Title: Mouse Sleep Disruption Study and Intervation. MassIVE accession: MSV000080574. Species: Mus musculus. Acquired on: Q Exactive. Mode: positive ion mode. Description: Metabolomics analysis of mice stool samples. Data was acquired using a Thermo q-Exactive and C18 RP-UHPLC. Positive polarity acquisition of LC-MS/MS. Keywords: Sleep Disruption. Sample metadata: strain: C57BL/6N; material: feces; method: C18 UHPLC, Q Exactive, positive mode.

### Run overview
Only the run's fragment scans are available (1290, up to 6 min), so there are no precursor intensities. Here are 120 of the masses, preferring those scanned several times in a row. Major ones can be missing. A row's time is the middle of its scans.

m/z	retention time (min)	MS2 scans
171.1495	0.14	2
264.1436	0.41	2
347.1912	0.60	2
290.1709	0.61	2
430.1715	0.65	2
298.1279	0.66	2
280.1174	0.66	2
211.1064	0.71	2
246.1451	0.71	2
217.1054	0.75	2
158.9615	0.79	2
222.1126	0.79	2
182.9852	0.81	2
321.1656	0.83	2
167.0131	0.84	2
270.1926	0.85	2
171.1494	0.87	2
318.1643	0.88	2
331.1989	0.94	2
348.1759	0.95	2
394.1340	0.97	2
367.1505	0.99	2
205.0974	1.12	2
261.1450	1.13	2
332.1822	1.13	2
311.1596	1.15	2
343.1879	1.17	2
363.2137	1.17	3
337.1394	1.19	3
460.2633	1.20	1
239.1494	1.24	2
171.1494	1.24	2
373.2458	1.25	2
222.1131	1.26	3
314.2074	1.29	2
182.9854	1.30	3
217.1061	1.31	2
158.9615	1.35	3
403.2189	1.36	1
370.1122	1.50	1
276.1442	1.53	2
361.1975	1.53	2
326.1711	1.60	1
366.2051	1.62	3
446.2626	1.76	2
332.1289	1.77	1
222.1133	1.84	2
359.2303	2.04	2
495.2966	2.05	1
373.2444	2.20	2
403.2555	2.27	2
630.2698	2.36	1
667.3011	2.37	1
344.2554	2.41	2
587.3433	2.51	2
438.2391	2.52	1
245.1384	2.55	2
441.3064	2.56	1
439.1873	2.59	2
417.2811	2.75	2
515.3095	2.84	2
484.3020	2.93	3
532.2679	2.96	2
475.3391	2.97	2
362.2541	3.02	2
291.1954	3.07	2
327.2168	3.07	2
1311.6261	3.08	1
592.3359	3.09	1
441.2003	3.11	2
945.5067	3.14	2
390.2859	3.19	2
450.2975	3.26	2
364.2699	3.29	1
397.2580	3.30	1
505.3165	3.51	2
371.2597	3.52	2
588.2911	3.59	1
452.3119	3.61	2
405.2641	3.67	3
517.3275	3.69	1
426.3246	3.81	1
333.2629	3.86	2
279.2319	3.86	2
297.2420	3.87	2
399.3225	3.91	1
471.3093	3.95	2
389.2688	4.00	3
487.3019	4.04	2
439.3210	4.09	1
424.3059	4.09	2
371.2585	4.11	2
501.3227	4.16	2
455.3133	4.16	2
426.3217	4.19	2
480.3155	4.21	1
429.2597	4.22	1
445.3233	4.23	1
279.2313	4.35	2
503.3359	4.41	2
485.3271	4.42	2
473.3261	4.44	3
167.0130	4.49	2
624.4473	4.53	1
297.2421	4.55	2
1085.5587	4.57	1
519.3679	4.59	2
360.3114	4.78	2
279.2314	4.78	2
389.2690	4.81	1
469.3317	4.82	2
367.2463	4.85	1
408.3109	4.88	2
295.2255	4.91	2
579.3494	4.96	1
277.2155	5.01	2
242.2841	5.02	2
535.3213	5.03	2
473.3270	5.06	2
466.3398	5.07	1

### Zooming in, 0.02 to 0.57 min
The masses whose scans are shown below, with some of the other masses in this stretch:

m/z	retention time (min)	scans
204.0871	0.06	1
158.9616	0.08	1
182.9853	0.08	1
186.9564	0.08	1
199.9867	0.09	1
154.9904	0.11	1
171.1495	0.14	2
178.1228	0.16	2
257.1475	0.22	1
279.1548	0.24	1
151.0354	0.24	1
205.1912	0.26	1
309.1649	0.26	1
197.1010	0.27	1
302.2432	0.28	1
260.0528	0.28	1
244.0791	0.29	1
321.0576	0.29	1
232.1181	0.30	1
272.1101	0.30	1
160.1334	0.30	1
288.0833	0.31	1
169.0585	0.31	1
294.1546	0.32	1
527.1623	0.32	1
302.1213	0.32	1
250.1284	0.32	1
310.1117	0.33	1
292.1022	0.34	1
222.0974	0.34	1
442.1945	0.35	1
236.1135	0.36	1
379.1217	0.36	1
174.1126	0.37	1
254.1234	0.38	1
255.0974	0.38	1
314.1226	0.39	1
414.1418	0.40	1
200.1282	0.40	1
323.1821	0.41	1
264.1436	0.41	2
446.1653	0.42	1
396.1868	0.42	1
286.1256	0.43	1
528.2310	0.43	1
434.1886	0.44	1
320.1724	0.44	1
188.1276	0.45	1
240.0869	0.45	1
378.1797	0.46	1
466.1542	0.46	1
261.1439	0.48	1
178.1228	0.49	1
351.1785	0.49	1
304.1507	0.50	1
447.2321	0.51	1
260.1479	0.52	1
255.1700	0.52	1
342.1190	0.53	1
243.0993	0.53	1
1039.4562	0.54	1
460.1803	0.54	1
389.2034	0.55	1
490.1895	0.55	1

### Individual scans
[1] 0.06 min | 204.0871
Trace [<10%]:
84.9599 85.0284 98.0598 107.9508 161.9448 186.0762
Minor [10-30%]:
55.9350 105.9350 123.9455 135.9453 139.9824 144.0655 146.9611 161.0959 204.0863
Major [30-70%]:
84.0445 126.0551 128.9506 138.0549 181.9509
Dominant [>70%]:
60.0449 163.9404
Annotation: Tentatively N-acetylglucosamine, CC(=O)NC1C(O)OC(CO)C(O)C1O or a related isomer (C8H15NO6, [M+H-H2O]+). Some main peaks are unassigned, so the spectrum may be mixed.

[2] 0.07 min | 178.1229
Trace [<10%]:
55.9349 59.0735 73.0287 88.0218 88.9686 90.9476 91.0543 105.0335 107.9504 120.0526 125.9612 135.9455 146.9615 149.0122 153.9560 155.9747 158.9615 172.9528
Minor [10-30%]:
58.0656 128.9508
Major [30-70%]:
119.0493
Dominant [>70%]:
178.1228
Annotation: Tentatively trimethyl(phenacyl)azanium, C[N+](C)(C)CC(=O)c1ccccc1 or a related isomer (C11H16NO, [M]+).
Possible structures for C11H16NO [M]+ (probability):
- trimethyl(phenacyl)azanium, C[N+](C)(C)CC(=O)c1ccccc1, p=45%
- none of these, p=55%
Fragment ions:
- 178.1228: C11H16NO+ precursor
- 119.0493: C8H7O+ (C3H9N lost)
- 91.0543: C7H7+ (C4H9NO lost)
- 58.0656: C3H8N+ (C8H8O lost)

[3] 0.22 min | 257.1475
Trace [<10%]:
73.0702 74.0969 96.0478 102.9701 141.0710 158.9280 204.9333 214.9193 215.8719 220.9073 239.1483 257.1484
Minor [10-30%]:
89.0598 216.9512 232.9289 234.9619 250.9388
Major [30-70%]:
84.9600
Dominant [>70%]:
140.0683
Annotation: The ion is C10H22N2NaO4+. This scan alone may not settle the call.
Fragment ions:
- 257.1484: C10H22N2NaO4+ precursor
- 140.0683: C5H11NNaO2+ (C5H11NO2 lost)
- 89.0598: C4H9O2+ (C6H13N2NaO2 lost)

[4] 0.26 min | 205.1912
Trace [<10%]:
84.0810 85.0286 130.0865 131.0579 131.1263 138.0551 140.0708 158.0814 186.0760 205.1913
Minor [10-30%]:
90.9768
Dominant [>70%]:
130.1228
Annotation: Ion formula probably C10H25N2O2+. The call may need more than this one scan.
Possible structures for C10H24N2O2 [M+H]+ (probability):
- 3-[4-(3-hydroxypropylamino)butylamino]propan-1-ol, OCCCNCCCCNCCCO, p=47%
- none of these, p=53%
Fragment ions:
- 205.1913: C10H25N2O2+ precursor
- 130.1228: C7H16NO+ (C3H9NO lost)
- 84.0810: C5H10N+

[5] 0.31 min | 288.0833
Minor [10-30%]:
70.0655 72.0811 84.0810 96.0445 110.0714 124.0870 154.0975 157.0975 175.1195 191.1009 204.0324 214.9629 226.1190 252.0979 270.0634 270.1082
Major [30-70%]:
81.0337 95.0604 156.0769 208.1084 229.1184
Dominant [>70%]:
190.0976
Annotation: Small ions: 157.0975 C7H13N2O2+, 154.0975 C7H12N3O+, 95.0604 C5H7N2+, 84.0810 C5H10N+, 81.0337 C5H5O+, 72.0811 C4H10N+, 70.0655 C4H8N+. Commonly read as 84.0810 (lysine or pipecolate immonium), 70.0655 (proline immonium), though other structures fit.

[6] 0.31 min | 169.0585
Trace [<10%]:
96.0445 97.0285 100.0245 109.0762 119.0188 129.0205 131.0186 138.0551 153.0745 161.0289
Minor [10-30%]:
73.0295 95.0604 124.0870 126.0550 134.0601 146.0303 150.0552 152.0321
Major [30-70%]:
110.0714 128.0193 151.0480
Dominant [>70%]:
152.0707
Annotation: Ion formula probably C5H10N2NaO3+. The call may need more than this one scan. Some main peaks are unassigned, so the spectrum may be mixed.

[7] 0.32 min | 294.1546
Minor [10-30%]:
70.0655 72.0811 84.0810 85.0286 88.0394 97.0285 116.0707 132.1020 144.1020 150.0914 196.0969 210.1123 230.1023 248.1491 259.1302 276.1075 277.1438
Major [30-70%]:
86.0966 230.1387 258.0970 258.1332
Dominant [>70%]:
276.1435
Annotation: Likely formula C12H23NO7 ([M+H]+, ion C12H24NO7+).
Possible structures for C12H23NO7 [M+H]+ (probability):
- CC(C)CC(NCC(=O)C(O)C(O)C(O)CO)C(=O)O, p=9%
- CC(C)CC(NC(C=O)C(O)C(O)C(O)CO)C(=O)O, p=8%
- CC(C)(C)C(N)C(=O)OCC(=O)C(O)C(O)C(O)CO, p=3%
- none of these, p=80%
Fragment ions:
- 276.1435: C12H22NO6+ (H2O lost)
- 258.1332: C12H20NO5+ (2 H2O lost)
- 248.1491: C11H22NO5+ (CH2O2 lost)
- 230.1387: C11H20NO4+ (CH2O2 + H2O lost)
- 230.1023: C10H16NO5+
- 210.1123: C11H16NO3+
- 196.0969: C10H14NO3+
- 150.0914: C9H12NO+
- 144.1020: C7H14NO2+ (C5H10O5 lost)
- 132.1020: C6H14NO2+ (C6H10O5 lost)
- 116.0707: C5H10NO2+ (C7H14O5 lost)
- 97.0285: C5H5O2+
- 88.0394: C3H6NO2+
- 86.0966: C5H12N+
- 85.0286: C4H5O2+
- 84.0810: C5H10N+
- 72.0811: C4H10N+
- 70.0655: C4H8N+

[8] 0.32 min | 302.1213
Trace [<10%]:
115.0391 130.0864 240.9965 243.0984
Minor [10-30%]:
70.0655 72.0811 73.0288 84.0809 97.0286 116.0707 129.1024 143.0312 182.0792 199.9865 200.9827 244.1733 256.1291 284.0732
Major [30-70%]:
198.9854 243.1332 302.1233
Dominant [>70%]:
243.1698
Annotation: The ion is C11H21NNaO7+. This scan alone may not settle the call.

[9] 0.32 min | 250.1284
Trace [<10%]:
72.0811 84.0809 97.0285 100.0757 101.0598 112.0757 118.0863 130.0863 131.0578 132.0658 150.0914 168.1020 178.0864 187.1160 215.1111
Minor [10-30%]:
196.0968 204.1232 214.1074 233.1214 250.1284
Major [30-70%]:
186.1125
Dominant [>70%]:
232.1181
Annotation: Level 3: related to the [M+H]+ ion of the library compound, CC(CO)NC(C=O)C(O)C(O)C(O)CO, with +C (+12.0000 Da). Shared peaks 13, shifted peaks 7. That gives C10H19NO6 ([M+H]+). The link is tentative.
Fragment ions:
- 250.1284: C10H20NO6+ precursor
- 232.1181: C10H18NO5+ (H2O lost)
- 214.1074: C10H16NO4+ (2 H2O lost)
- 196.0968: C10H14NO3+ (3 H2O lost)
- 186.1125: C9H16NO3+ (CH2O2 + H2O lost)
- 178.0864: C10H12NO2+
- 168.1020: C9H14NO2+
- 150.0914: C9H12NO+
- 130.0863: C6H12NO2+ (C4H8O4 lost)
- 118.0863: C5H12NO2+ (C5H8O4 lost)
- 112.0757: C6H10NO+ (C4H10O5 lost)
- 100.0757: C5H10NO+ (C5H10O5 lost)
- 97.0285: C5H5O2+
- 84.0809: C5H10N+ (C5H10O6 lost)

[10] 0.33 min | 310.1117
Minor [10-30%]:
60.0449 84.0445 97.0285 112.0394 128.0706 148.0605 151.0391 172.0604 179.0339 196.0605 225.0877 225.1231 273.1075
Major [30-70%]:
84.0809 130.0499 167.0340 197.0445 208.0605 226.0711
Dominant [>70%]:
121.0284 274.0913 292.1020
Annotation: Tentatively N-acetylneuraminate, CC(=O)NC1C(O)CC(O)(C(=O)O)OC1C(O)C(O)CO (C11H19NO9, [M+H]+). Class: Organooxygen compounds.
Possible structures for C11H19NO9 [M+H]+ (probability):
- N-acetylneuraminate, CC(=O)NC1C(O)CC(O)(C(=O)O)OC1C(O)C(O)CO, p=62%
- Aceneuramic acid, CC(=O)NC(C(O)CC(=O)C(=O)O)C(O)C(O)C(O)CO, p=8%
- CC(=O)NC(C(O)C(O)CO)C1OC(O)(C(=O)O)CC1O, p=4%
- CC(=O)NC1C(O)CC2(OC1C(O)C(O)CO)OC2(O)O, p=3%
- none of these, p=23%
Fragment ions:
- 292.1020: C11H18NO8+ (H2O lost)
- 274.0913: C11H16NO7+ (2 H2O lost)
- 226.0711: C10H12NO5+
- 208.0605: C10H10NO4+
- 197.0445: C9H9O5+
- 196.0605: C9H10NO4+
- 179.0339: C9H7O4+
- 172.0604: C7H10NO4+ (C4H10O5 lost)
- 167.0340: C8H7O4+
- 151.0391: C8H7O3+
- 148.0605: C5H10NO4+ (C6H10O5 lost)
- 130.0499: C5H8NO3+ (C6H12O6 lost)
- 128.0706: C6H10NO2+ (C5H10O7 lost)
- 121.0284: C7H5O2+
- 112.0394: C5H6NO2+ (C6H14O7 lost)
- 97.0285: C5H5O2+
- 84.0809: C5H10N+
- 84.0445: C4H6NO+
- 60.0449: C2H6NO+

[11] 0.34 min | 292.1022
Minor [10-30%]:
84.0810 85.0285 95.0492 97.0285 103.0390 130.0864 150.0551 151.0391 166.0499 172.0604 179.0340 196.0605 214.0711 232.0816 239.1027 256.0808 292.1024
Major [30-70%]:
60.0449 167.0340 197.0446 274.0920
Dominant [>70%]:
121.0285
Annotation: Comes out with scan 10, and the two masses fit one molecule, C11H19NO9, as [M+H]+ there and [M+H-H2O]+ here. That would make the ion C11H18NO8+.
Fragment ions:
- 292.1024: C11H18NO8+ precursor
- 274.0920: C11H16NO7+ (H2O lost)
- 256.0808: C11H14NO6+ (2 H2O lost)
- 232.0816: C9H14NO6+ (C2H4O2 lost)
- 214.0711: C9H12NO5+ (C2H6O3 lost)
- 197.0446: C9H9O5+
- 196.0605: C9H10NO4+
- 179.0340: C9H7O4+
- 172.0604: C7H10NO4+ (C4H8O4 lost)
- 167.0340: C8H7O4+
- 166.0499: C8H8NO3+
- 151.0391: C8H7O3+
- 150.0551: C8H8NO2+
- 130.0864: C6H12NO2+ (C5H6O6 lost)
- 121.0285: C7H5O2+
- 103.0390: C4H7O3+ (C7H11NO5 lost)
- 97.0285: C5H5O2+ (C6H13NO6 lost)
- 95.0492: C6H7O+ (C5H11NO7 lost)
- 85.0285: C4H5O2+
- 84.0810: C5H10N+
- 60.0449: C2H6NO+

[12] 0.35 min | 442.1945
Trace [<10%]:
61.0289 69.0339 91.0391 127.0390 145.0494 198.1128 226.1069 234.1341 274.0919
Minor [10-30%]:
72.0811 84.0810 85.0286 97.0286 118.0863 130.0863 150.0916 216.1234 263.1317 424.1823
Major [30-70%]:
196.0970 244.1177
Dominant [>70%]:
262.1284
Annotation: Likely formula C17H31NO12 ([M+H]+, ion C17H32NO12+).
Fragment ions:
- 424.1823: C17H30NO11+ (H2O lost)
- 262.1284: C11H20NO6+ (C6H12O6 lost)
- 244.1177: C11H18NO5+ (C6H14O7 lost)
- 234.1341: C10H20NO5+
- 226.1069: C11H16NO4+
- 216.1234: C10H18NO4+
- 198.1128: C10H16NO3+
- 196.0970: C10H14NO3+
- 150.0916: C9H12NO+
- 145.0494: C6H9O4+
- 130.0863: C6H12NO2+
- 127.0390: C6H7O3+
- 118.0863: C5H12NO2+
- 97.0286: C5H5O2+
- 91.0391: C3H7O3+
- 85.0286: C4H5O2+
- 84.0810: C5H10N+
- 72.0811: C4H10N+
- 69.0339: C4H5O+
- 61.0289: C2H5O2+

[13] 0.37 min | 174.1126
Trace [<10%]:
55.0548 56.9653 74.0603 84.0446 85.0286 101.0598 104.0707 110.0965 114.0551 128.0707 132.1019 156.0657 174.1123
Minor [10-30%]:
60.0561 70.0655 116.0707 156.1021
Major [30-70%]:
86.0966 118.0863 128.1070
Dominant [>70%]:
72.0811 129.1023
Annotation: The ion is C8H16NO3+. Class: Carboxylic acids and derivatives.
Fragment ions:
- 174.1123: C8H16NO3+ precursor
- 156.1021: C8H14NO2+ (H2O lost)
- 132.1019: C6H14NO2+ (C2H2O lost)
- 128.1070: C7H14NO+ (CH2O2 lost)
- 128.0707: C6H10NO2+ (C2H6O lost)
- 118.0863: C5H12NO2+ (C3H4O lost)
- 116.0707: C5H10NO2+ (C3H6O lost)
- 114.0551: C5H8NO2+ (C3H8O lost)
- 110.0965: C7H12N+ (CH2O2 + H2O lost)
- 104.0707: C4H10NO2+ (C4H6O lost)
- 101.0598: C5H9O2+ (C3H7NO lost)
- 86.0966: C5H12N+ (C3H4O3 lost)
- 85.0286: C4H5O2+ (C4H11NO lost)
- 84.0446: C4H6NO+ (C4H10O2 lost)
- 74.0603: C3H8NO+ (C5H8O2 lost)
- 72.0811: C4H10N+ (C4H6O3 lost)
- 70.0655: C4H8N+ (C4H8O3 lost)
- 55.0548: C4H7+ (C4H9NO3 lost)

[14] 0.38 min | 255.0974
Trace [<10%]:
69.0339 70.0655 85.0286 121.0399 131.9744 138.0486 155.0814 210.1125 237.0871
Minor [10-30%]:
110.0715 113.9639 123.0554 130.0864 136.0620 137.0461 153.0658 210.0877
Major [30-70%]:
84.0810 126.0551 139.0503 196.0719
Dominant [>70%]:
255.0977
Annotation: The ion is C11H15N2O5+. This scan alone may not settle the call.
Fragment ions:
- 255.0977: C11H15N2O5+ precursor
- 237.0871: C11H13N2O4+ (H2O lost)
- 155.0814: C7H11N2O2+ (C4H4O3 lost)
- 153.0658: C7H9N2O2+ (C4H6O3 lost)
- 139.0503: C6H7N2O2+ (C5H8O3 lost)
- 130.0864: C6H12NO2+ (C5H3NO3 lost)
- 126.0551: C6H8NO2+ (C5H7NO3 lost)
- 123.0554: C6H7N2O+ (C5H8O4 lost)
- 121.0399: C6H5N2O+ (C5H10O4 lost)
- 85.0286: C4H5O2+ (C7H10N2O3 lost)
- 84.0810: C5H10N+ (C6H5NO5 lost)
- 70.0655: C4H8N+ (C7H7NO5 lost)
- 69.0339: C4H5O+ (C7H10N2O4 lost)

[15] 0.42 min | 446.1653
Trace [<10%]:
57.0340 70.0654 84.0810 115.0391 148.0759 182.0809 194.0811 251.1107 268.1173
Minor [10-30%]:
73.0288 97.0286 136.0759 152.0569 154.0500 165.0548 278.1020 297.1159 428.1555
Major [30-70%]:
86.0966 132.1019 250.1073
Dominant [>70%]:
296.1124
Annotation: The ion is C19H28NO11+.
Fragment ions:
- 428.1555: C19H26NO10+ (H2O lost)
- 296.1124: C14H18NO6+ (C5H10O5 lost)
- 278.1020: C14H16NO5+ (C5H12O6 lost)
- 268.1173: C13H18NO5+ (C6H10O6 lost)
- 250.1073: C13H16NO4+ (C6H12O7 lost)
- 194.0811: C10H12NO3+
- 182.0809: C9H12NO3+
- 165.0548: C9H9O3+
- 154.0500: C7H8NO3+
- 148.0759: C9H10NO+
- 136.0759: C8H10NO+
- 132.1019: C6H14NO2+
- 115.0391: C5H7O3+
- 97.0286: C5H5O2+
- 86.0966: C5H12N+
- 84.0810: C5H10N+
- 73.0288: C3H5O2+
- 70.0654: C4H8N+
- 57.0340: C3H5O+

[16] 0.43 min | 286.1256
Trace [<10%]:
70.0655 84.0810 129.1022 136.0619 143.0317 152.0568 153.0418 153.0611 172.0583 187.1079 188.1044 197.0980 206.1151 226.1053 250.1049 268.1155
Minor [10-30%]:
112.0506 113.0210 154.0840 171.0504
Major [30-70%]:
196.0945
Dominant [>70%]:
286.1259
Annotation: The ion is C11H21NNaO6+. Class: Carboxylic acids and derivatives.
Fragment ions:
- 286.1259: C11H21NNaO6+ precursor
- 268.1155: C11H19NNaO5+ (H2O lost)
- 226.1053: C9H17NNaO4+ (C2H4O2 lost)
- 206.1151: C10H17NNaO2+ (CH4O4 lost)
- 196.0945: C8H15NNaO3+ (C3H6O3 lost)
- 172.0583: C5H11NNaO4+ (C6H10O2 lost)
- 154.0840: C6H13NNaO2+ (C5H8O4 lost)
- 143.0317: C4H8NaO4+ (C7H13NO2 lost)
- 113.0210: C3H6NaO3+ (C8H15NO3 lost)
- 84.0810: C5H10N+
- 70.0655: C4H8N+

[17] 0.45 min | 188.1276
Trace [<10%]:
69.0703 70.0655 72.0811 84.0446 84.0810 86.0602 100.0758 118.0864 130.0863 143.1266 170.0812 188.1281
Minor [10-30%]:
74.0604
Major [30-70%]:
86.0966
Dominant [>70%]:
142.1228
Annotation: Likely formula C9H17NO3 ([M+H]+, ion C9H18NO3+). Class: Carboxylic acids and derivatives.
Possible structures for C9H17NO3 [M+H]+ (probability):
- 4-methyl-2-(propanoylamino)pentanoic acid, CCC(=O)NC(CC(C)C)C(=O)O, p=5%
- 4-methyl-2-(2-oxopropylamino)pentanoic acid, CC(=O)CNC(CC(C)C)C(=O)O, p=5%
- 3-methyl-2-(propanoylamino)pentanoic acid, CCC(=O)NC(C(=O)O)C(C)CC (in silico), p=4%
- none of these, p=86%
Fragment ions:
- 188.1281: C9H18NO3+ precursor
- 142.1228: C8H16NO+ (CH2O2 lost)
- 86.0966: C5H12N+ (C4H6O3 lost)
- 86.0602: C4H8NO+ (C5H10O2 lost)
- 74.0604: C3H8NO+ (C6H10O2 lost)
- 72.0811: C4H10N+ (C5H8O3 lost)
- 69.0703: C5H9+ (C4H9NO3 lost)

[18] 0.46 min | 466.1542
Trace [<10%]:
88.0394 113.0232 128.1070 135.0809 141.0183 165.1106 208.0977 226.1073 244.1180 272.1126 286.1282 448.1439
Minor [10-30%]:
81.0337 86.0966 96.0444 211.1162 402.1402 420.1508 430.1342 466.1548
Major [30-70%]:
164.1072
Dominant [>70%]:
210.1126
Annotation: Ion formula probably C18H28NO13+.
Fragment ions:
- 466.1548: C18H28NO13+ precursor
- 448.1439: C18H26NO12+ (H2O lost)
- 430.1342: C18H24NO11+ (2 H2O lost)
- 420.1508: C17H26NO11+ (CH2O2 lost)
- 402.1402: C17H24NO10+ (CH2O2 + H2O lost)
- 286.1282: C13H20NO6+ (C5H8O7 lost)
- 272.1126: C12H18NO6+ (C6H10O7 lost)
- 244.1180: C11H18NO5+
- 226.1073: C11H16NO4+
- 210.1126: C11H16NO3+
- 208.0977: C11H14NO3+
- 164.1072: C10H14NO+
- 141.0183: C6H5O4+
- 135.0809: C9H11O+
- 128.1070: C7H14NO+
- 113.0232: C5H5O3+
- 96.0444: C5H6NO+
- 88.0394: C3H6NO2+
- 86.0966: C5H12N+
- 81.0337: C5H5O+

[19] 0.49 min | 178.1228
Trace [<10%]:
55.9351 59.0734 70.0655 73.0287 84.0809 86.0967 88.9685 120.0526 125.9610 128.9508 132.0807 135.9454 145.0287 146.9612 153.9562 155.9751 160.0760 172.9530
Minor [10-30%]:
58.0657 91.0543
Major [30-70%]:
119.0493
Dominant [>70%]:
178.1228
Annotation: Likely trimethyl(phenacyl)azanium, C[N+](C)(C)CC(=O)c1ccccc1 (C11H16NO, [M]+).
Possible structures for C11H16NO [M]+ (probability):
- trimethyl(phenacyl)azanium, C[N+](C)(C)CC(=O)c1ccccc1, p=75%
- none of these, p=25%
Fragment ions:
- 178.1228: C11H16NO+ precursor
- 132.0807: C9H10N+ (C2H6O lost)
- 119.0493: C8H7O+ (C3H9N lost)
- 91.0543: C7H7+ (C4H9NO lost)
- 86.0967: C5H12N+ (C6H4O lost)
- 84.0809: C5H10N+ (C6H6O lost)
- 70.0655: C4H8N+ (C7H8O lost)
- 58.0657: C3H8N+ dimethyliminium

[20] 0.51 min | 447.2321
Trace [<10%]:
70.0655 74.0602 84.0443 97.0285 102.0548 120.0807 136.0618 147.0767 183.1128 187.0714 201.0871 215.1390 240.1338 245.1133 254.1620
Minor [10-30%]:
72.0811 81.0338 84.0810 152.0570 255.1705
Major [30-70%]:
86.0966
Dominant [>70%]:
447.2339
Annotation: Small ions: 147.0767 C5H11N2O3+, 120.0807 C8H10N+, 102.0548 C4H8NO2+, 86.0966 C5H12N+, 84.0810 C5H10N+, 84.0443 C4H6NO+, 81.0338 C5H5O+, 74.0602 C3H8NO+, 72.0811 C4H10N+, 70.0655 C4H8N+. Commonly read as 120.0807 (phenylalanine immonium), 86.0966 (leucine or isoleucine immonium), 84.0810 (lysine or pipecolate immonium), though other structures fit.

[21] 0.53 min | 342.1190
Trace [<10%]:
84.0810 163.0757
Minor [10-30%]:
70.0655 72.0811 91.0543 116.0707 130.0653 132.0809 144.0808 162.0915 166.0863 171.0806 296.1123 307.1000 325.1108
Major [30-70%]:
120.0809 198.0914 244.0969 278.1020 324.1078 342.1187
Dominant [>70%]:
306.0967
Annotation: Likely formula C15H19NO8 ([M+H]+, ion C15H20NO8+). Class: Carboxylic acids and derivatives.
Possible structures for C15H19NO8 [M+H]+ (probability):
- O=C(O)C(Cc1ccccc1)NCC(=O)C(O)C(O)C(O)C(=O)O, p=13%
- O=C(O)C(Cc1ccccc1)NC(=O)C1OC(O)C(O)C(O)C1O (in silico), p=11%
- none of these, p=76%
Fragment ions:
- 342.1187: C15H20NO8+ precursor
- 324.1078: C15H18NO7+ (H2O lost)
- 306.0967: C15H16NO6+ (2 H2O lost)
- 296.1123: C14H18NO6+ (CH2O2 lost)
- 278.1020: C14H16NO5+ (CH2O2 + H2O lost)
- 244.0969: C14H14NO3+
- 198.0914: C13H12NO+
- 171.0806: C12H11O+ (C3H9NO7 lost)
- 166.0863: C9H12NO2+ (C6H8O6 lost)
- 163.0757: C10H11O2+ (C5H9NO6 lost)
- 162.0915: C10H12NO+ (C5H8O7 lost)
- 144.0808: C10H10N+ (C5H10O8 lost)
- 132.0809: C9H10N+
- 130.0653: C9H8N+
- 120.0809: C8H10N+
- 116.0707: C5H10NO2+
- 91.0543: C7H7+
- 84.0810: C5H10N+
- 72.0811: C4H10N+
- 70.0655: C4H8N+

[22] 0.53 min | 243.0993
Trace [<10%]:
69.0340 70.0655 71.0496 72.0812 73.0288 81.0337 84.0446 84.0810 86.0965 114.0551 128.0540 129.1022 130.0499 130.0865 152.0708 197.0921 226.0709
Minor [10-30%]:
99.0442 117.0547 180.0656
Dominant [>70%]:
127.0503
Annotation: Likely Thymidine, Cc1cn(C2CC(O)C(CO)O2)c(=O)[nH]c1=O (C10H14N2O5, [M+H]+). Class: Pyrimidine nucleosides.
Possible structures for C10H14N2O5 [M+H]+ (probability):
- Thymidine, Cc1cn(C2CC(O)C(CO)O2)c(=O)[nH]c1=O, p=77%
- CC=C1C(=O)NC(=O)N1C1CC(O)C(CO)O1, p=4%
- none of these, p=19%
Fragment ions:
- 226.0709: C10H12NO5+ (NH3 lost)
- 180.0656: C9H10NO3+ (CH5NO2 lost)
- 127.0503: C5H7N2O2+ (C5H8O3 lost)
- 117.0547: C5H9O3+ (C5H6N2O2 lost)
- 114.0551: C5H8NO2+ (C5H7NO3 lost)
- 99.0442: C5H7O2+ (C5H8N2O3 lost)
- 86.0965: C5H12N+ (C5H3NO5 lost)
- 84.0810: C5H10N+ (C5H5NO5 lost)
- 84.0446: C4H6NO+ (C6H9NO4 lost)
- 81.0337: C5H5O+ (C5H10N2O4 lost)
- 73.0288: C3H5O2+ (C7H10N2O3 lost)
- 70.0655: C4H8N+ (C6H7NO5 lost)
- 69.0340: C4H5O+ (C6H10N2O4 lost)

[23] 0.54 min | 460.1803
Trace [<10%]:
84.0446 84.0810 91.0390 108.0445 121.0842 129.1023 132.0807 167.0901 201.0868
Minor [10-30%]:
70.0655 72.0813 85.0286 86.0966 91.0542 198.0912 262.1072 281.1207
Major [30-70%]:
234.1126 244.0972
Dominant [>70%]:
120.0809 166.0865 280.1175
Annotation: Likely formula C20H29NO11 ([M+H]+, ion C20H30NO11+).
Fragment ions:
- 280.1175: C14H18NO5+ (C6H12O6 lost)
- 262.1072: C14H16NO4+ (C6H14O7 lost)
- 244.0972: C14H14NO3+
- 234.1126: C13H16NO3+
- 198.0912: C13H12NO+
- 166.0865: C9H12NO2+
- 132.0807: C9H10N+
- 120.0809: C8H10N+
- 108.0445: C6H6NO+
- 91.0542: C7H7+
- 91.0390: C3H7O3+
- 86.0966: C5H12N+
- 85.0286: C4H5O2+
- 84.0810: C5H10N+
- 84.0446: C4H6NO+
- 72.0813: C4H10N+
- 70.0655: C4H8N+

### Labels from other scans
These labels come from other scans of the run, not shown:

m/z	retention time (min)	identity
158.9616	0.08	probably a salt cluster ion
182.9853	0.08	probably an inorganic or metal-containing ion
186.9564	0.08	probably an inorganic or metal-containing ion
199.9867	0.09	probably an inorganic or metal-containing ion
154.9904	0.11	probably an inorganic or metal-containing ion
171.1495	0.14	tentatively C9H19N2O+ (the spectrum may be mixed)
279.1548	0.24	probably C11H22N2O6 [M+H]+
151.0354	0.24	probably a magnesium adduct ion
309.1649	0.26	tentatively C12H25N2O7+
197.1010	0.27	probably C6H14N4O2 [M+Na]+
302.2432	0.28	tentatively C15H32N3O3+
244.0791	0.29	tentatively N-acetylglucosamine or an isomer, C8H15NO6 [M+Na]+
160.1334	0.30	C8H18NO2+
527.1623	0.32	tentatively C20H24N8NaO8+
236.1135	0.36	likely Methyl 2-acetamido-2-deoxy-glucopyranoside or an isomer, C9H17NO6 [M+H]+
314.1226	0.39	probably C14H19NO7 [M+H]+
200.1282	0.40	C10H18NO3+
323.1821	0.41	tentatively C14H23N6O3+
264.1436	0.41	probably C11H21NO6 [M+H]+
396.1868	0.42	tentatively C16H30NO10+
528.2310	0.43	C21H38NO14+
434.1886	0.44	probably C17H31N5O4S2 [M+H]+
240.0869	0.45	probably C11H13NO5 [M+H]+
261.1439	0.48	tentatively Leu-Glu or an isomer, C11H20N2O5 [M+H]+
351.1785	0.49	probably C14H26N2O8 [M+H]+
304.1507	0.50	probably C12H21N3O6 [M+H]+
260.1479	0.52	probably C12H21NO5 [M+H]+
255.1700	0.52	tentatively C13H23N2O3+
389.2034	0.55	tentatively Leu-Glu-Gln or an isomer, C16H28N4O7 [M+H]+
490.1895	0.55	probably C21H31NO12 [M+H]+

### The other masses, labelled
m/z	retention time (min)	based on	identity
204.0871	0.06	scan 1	tentatively N-acetylglucosamine or an isomer, C8H15NO6 [M+H-H2O]+ (the spectrum may be mixed)
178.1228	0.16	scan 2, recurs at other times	tentatively trimethyl(phenacyl)azanium or an isomer, C11H16NO [M]+ (perhaps background, or a peak's tail)
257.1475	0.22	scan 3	probably C10H22N2NaO4+
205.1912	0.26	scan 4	tentatively C10H25N2O2+
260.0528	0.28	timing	probably [M+K]+ of the molecule that gives 244.0791 (tentatively N-acetylglucosamine or an isomer)
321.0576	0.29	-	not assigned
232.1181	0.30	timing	probably [M+H-H2O]+ of the molecule that gives 250.1284 (C10H19NO6)
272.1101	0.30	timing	probably [M+Na]+ of the molecule that gives 250.1284 (C10H19NO6)
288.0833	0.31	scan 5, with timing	probably [M+K]+ of the molecule that gives 250.1284 (C10H19NO6)
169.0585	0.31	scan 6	tentatively C5H10N2NaO3+ (the spectrum may be mixed)
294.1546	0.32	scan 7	probably C12H23NO7 [M+H]+
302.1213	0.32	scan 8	probably C11H21NNaO7+
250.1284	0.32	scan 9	probably C10H19NO6 [M+H]+
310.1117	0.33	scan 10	tentatively N-acetylneuraminate, C11H19NO9 [M+H]+
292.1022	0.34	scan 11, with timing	probably [M+H-H2O]+ of the molecule that gives 310.1117 (tentatively N-acetylneuraminate)
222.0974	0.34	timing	probably [M+H]+ of the molecule that gives 244.0791 (tentatively N-acetylglucosamine or an isomer)
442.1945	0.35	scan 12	probably C17H31NO12 [M+H]+
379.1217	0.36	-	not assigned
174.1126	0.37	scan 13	C8H16NO3+
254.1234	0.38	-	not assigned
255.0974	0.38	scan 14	probably C11H15N2O5+
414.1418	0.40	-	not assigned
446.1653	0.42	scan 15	C19H28NO11+
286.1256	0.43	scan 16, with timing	probably [M+Na]+ of the molecule that gives 264.1436 (C11H21NO6)
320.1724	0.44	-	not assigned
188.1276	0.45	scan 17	probably C9H17NO3 [M+H]+
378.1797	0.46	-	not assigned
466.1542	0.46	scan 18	tentatively C18H28NO13+
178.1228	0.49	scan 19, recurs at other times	likely trimethyl(phenacyl)azanium, C11H16NO [M]+ (perhaps background, or a peak's tail)
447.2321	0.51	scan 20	not assigned
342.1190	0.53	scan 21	probably C15H19NO8 [M+H]+
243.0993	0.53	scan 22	likely Thymidine, C10H14N2O5 [M+H]+
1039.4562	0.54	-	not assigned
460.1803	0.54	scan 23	probably C20H29NO11 [M+H]+

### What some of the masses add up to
- At 0.29 min, 3 masses probably come from one molecule, tentatively N-acetylglucosamine or an isomer (C8H15NO6): 244.0791 [M+Na]+, 222.0974 [M+H]+ and 260.0528 [M+K]+.
- At 0.32 min, 4 masses probably come from one molecule, C10H19NO6: 250.1284 [M+H]+, 272.1101 [M+Na]+, 288.0833 [M+K]+ and 232.1181 [M+H-H2O]+.
- At 0.33 min, 2 masses probably come from one molecule, tentatively N-acetylneuraminate (C11H19NO9): 310.1117 [M+H]+ and 292.1022 [M+H-H2O]+.
- At 0.41 min, 2 masses probably come from one molecule, C11H21NO6: 264.1436 [M+H]+ and 286.1256 [M+Na]+.